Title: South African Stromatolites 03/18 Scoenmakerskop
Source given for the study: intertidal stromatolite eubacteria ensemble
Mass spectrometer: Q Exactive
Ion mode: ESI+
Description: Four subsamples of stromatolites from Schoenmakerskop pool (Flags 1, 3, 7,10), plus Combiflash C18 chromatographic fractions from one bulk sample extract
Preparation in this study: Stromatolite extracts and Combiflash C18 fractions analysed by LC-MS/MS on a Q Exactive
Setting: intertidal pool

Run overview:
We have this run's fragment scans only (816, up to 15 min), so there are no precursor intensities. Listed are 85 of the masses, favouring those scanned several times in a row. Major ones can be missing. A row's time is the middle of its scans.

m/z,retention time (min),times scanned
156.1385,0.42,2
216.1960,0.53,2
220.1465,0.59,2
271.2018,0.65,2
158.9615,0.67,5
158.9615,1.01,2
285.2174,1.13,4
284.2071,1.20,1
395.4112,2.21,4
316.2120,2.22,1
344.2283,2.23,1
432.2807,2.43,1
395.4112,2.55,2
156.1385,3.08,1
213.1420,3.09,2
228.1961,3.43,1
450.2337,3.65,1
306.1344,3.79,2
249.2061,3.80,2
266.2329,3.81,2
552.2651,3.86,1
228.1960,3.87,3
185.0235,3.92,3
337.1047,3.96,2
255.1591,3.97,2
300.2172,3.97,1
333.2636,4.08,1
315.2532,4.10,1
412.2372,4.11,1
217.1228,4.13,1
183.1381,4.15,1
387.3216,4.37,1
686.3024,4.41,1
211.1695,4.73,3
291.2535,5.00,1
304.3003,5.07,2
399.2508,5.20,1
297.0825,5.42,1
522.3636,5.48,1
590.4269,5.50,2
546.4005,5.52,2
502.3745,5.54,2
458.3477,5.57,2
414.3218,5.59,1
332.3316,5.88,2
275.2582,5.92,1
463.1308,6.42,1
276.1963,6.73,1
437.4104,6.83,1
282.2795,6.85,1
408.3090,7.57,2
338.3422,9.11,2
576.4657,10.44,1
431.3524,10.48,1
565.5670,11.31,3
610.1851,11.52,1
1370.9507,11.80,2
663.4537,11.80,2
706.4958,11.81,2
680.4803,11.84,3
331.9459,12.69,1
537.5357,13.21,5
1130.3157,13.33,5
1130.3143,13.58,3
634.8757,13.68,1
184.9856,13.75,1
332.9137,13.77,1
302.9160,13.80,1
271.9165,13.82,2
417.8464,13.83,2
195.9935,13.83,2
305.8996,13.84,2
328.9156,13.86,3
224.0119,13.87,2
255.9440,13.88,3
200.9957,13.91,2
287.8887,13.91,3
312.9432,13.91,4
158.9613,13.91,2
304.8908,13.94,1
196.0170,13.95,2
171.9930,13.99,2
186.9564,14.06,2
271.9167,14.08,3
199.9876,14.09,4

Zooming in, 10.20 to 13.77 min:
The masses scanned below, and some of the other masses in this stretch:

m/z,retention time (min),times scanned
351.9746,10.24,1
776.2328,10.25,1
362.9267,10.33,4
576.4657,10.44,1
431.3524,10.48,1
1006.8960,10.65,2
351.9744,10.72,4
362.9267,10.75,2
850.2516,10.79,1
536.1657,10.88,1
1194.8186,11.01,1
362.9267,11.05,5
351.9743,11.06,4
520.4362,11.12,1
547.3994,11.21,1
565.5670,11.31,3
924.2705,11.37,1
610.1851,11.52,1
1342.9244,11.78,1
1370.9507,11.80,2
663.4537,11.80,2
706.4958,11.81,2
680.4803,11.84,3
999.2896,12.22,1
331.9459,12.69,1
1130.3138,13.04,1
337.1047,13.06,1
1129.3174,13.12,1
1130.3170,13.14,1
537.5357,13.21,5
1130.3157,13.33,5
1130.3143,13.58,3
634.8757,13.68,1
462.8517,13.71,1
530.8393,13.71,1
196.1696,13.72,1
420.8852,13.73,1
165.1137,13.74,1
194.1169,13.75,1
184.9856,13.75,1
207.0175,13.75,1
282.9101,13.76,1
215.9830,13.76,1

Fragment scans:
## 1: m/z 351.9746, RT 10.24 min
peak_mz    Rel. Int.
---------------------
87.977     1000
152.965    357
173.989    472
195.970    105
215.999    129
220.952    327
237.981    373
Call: Likely inorganic or metal-containing ion. Estimated probability 0.80.

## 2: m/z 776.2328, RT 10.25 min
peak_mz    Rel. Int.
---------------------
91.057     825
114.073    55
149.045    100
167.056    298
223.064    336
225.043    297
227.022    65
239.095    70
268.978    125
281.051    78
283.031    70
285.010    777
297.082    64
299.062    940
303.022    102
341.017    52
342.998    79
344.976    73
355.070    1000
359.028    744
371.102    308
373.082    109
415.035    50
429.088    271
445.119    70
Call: Likely siloxane background ion. Estimated probability 0.95.

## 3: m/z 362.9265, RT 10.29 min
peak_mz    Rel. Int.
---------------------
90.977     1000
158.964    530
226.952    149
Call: Likely salt cluster ion. Estimated probability 0.94.

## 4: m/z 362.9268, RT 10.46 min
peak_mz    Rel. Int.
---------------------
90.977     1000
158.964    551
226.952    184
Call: Likely salt cluster ion. Estimated probability 0.80.

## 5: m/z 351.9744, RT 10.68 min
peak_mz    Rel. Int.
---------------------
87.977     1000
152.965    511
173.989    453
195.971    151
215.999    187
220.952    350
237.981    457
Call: Likely inorganic or metal-containing ion. Estimated probability 0.80.

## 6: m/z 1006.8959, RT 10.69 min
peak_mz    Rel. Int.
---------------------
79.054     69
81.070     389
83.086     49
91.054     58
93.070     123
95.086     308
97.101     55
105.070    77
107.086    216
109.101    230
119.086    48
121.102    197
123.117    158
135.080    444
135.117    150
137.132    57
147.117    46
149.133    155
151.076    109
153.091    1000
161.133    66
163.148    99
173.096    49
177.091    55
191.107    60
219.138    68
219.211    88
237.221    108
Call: Fragments with one fitting formula: 163.148 C12H19+, 161.133 C12H17+, 149.133 C11H17+, 137.132 C10H17+, 135.117 C10H15+, 123.117 C9H15+, 121.102 C9H13+, 109.101 C8H13+, 107.086 C8H11+, 105.070 C8H9+, 97.101 C7H13+, 95.086 C7H11+, 93.070 C7H9+, 91.054 C7H7+, 81.070 C6H9+, 79.054 C6H7+. No confident formula. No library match.

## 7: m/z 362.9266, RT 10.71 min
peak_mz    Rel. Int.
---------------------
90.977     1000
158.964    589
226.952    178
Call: Likely salt cluster ion. Estimated probability 0.94.

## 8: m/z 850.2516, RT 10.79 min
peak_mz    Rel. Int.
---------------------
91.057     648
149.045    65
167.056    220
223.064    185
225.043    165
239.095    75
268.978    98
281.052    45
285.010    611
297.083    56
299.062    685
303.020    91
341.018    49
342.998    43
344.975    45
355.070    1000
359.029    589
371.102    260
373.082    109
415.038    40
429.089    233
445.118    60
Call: Likely siloxane background ion. Estimated probability 0.95.

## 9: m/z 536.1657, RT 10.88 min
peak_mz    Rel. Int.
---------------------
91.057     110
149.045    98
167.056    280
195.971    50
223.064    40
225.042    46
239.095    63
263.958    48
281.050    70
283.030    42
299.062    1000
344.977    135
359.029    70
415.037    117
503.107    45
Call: Likely siloxane background ion. Estimated probability 0.95.

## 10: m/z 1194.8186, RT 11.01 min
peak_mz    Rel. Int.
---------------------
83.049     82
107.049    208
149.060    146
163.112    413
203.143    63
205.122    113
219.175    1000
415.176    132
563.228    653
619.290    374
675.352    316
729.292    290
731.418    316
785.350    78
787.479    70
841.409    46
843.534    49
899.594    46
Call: [M+NH4]+ of C73H108O12, probably Antioxidant 1010, CC(C)(C)c1cc(CCC(=O)OCC(COC(=O)CCc2cc(C(C)(C)C)c(O)c(C(C)(C)C)c2)(COC(=O)CCc2cc(C(C)(C)C)c(O)c(C(C)(C)C)c2)COC(=O)CCc2cc(C(C)(C)C)c(O)c(C(C)(C)C)c2)cc(C(C)(C)C)c1O. Estimated probability 0.85.
Peak formulas, by exact mass: 83.049 C5H7O+; 107.049 C7H7O+ hydroxybenzyl; 149.060 C9H9O2+; 163.112 C11H15O+; 203.143 C14H19O+; 205.122 C13H17O2+; 219.175 C15H23O+; 415.176 C23H27O7+; 675.352 C40H51O9+; 729.292 C41H45O12+; 731.418 C44H59O9+; 787.479 C48H67O9+
Ranked candidates for C73H108O12 [M+NH4]+: Antioxidant 1010, CC(C)(C)c1cc(CCC(=O)OCC(COC(=O)CCc2cc(C(C)(C)C)c(O)c(C(C)(C)C)c2)(COC(=O)CCc2cc(C(C)(C)C)c(O)c(C(C)(C)C)c2)COC(=O)CCc2cc(C(C)(C)C)c(O)c(C(C)(C)C)c2)cc(C(C)(C)C)c1O (0.85); not listed (0.15)

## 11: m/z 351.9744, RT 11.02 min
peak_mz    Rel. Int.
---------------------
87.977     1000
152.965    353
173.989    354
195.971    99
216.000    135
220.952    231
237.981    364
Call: Likely inorganic or metal-containing ion. Estimated probability 0.80.

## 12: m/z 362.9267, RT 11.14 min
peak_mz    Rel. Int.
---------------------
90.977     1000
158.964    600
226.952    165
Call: Likely salt cluster ion. Estimated probability 0.94.

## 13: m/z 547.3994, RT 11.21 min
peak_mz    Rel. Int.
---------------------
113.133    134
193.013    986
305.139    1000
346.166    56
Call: Ion C33H55O6+, likely [M+H]+ of C33H54O6; structure open. Estimated probability 0.99. Likely class: Benzene and substituted derivatives.
Peak formulas, by exact mass: 113.133 C8H17+; 193.013 C9H5O5+; 305.139 C17H21O5+

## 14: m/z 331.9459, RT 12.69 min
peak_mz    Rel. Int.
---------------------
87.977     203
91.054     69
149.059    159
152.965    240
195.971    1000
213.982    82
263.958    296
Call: Likely inorganic or metal-containing ion. Estimated probability 0.80.

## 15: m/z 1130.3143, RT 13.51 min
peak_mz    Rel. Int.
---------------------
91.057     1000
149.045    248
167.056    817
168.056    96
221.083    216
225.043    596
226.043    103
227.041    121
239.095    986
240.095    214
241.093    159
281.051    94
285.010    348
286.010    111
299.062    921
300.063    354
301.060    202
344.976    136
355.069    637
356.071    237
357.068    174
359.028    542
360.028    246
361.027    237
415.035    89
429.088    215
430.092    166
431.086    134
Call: Likely siloxane background ion. Estimated probability 0.95.

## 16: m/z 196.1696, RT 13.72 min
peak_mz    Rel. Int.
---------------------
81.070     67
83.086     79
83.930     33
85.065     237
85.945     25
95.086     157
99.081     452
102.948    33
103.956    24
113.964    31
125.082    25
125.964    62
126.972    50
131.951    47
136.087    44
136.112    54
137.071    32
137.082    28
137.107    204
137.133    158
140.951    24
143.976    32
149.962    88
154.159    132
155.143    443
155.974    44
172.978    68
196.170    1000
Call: The ion is C12H22NO+. Estimated probability 0.93.
Peak formulas, by exact mass: 81.070 C6H9+; 83.086 C6H11+; 85.065 C5H9O+; 95.086 C7H11+; 99.081 C6H11O+ (loss of C6H11N); 136.112 C9H14N+ (loss of C3H8O); 137.133 C10H17+ (loss of C2H5NO); 154.159 C10H20N+ (loss of C2H2O); 155.143 C10H19O+ (loss of C2H3N); 196.170 C12H22NO+ (precursor)

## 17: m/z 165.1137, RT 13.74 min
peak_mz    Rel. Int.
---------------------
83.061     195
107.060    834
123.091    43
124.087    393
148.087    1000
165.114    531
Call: The ion is C8H13N4+. Estimated probability 1.00.
Peak formulas, by exact mass: 83.061 C4H7N2+ (loss of C4H6N2); 107.060 C6H7N2+ (loss of C2H6N2); 123.091 C7H11N2+ (loss of CH2N2); 124.087 C6H10N3+ (loss of C2H3N); 148.087 C8H10N3+ (loss of NH3); 165.114 C8H13N4+ (precursor)

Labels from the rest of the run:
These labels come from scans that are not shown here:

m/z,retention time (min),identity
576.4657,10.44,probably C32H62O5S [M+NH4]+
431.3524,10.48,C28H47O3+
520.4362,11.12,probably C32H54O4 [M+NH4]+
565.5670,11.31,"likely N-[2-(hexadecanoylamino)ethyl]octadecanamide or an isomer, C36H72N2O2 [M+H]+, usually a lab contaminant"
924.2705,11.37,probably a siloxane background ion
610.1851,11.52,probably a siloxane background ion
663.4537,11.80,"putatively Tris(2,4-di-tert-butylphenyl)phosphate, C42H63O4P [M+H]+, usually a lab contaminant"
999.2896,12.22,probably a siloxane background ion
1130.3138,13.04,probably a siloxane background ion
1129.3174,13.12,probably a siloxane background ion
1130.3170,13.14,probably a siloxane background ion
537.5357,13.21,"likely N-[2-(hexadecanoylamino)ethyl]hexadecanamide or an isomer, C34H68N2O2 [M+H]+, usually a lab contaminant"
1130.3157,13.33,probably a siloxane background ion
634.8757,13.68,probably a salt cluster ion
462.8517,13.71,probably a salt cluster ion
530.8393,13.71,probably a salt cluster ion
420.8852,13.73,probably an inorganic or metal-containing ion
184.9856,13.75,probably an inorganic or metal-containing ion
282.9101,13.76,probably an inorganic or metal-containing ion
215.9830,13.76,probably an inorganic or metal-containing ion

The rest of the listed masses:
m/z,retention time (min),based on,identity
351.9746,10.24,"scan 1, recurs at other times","probably an inorganic or metal-containing ion (perhaps background, or a peak's tail)"
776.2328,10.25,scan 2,probably a siloxane background ion
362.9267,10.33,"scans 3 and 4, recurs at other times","probably a salt cluster ion (perhaps background, or a peak's tail)"
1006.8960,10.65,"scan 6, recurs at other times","unassigned (perhaps background, or a peak's tail)"
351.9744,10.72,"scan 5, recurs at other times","probably an inorganic or metal-containing ion (perhaps background, or a peak's tail)"
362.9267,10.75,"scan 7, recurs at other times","probably a salt cluster ion (perhaps background, or a peak's tail)"
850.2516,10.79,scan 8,probably a siloxane background ion
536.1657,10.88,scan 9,probably a siloxane background ion
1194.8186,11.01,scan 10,"likely Antioxidant 1010, C73H108O12 [M+NH4]+, usually a lab contaminant"
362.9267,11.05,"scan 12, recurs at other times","probably a salt cluster ion (perhaps background, or a peak's tail)"
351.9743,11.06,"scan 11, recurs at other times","probably an inorganic or metal-containing ion (perhaps background, or a peak's tail)"
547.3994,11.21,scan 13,probably C33H54O6 [M+H]+
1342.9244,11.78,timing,"probably [2M+NH4]+ of the molecule that gives 663.4537 (putatively Tris(2,4-di-tert-butylphenyl)phosphate), usually a lab contaminant"
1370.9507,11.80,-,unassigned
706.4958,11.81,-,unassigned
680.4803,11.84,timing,"probably [M+NH4]+ of the molecule that gives 663.4537 (putatively Tris(2,4-di-tert-butylphenyl)phosphate), usually a lab contaminant"
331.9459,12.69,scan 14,probably an inorganic or metal-containing ion
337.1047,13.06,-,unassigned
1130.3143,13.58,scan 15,probably a siloxane background ion
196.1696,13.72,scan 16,C12H22NO+
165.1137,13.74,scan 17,C8H13N4+
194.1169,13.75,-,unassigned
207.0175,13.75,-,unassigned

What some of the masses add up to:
- At 11.80 min, 3 masses probably come from one molecule, putatively Tris(2,4-di-tert-butylphenyl)phosphate (C42H63O4P), usually a lab contaminant: 663.4537 [M+H]+, 680.4803 [M+NH4]+ and 1342.9244 [2M+NH4]+.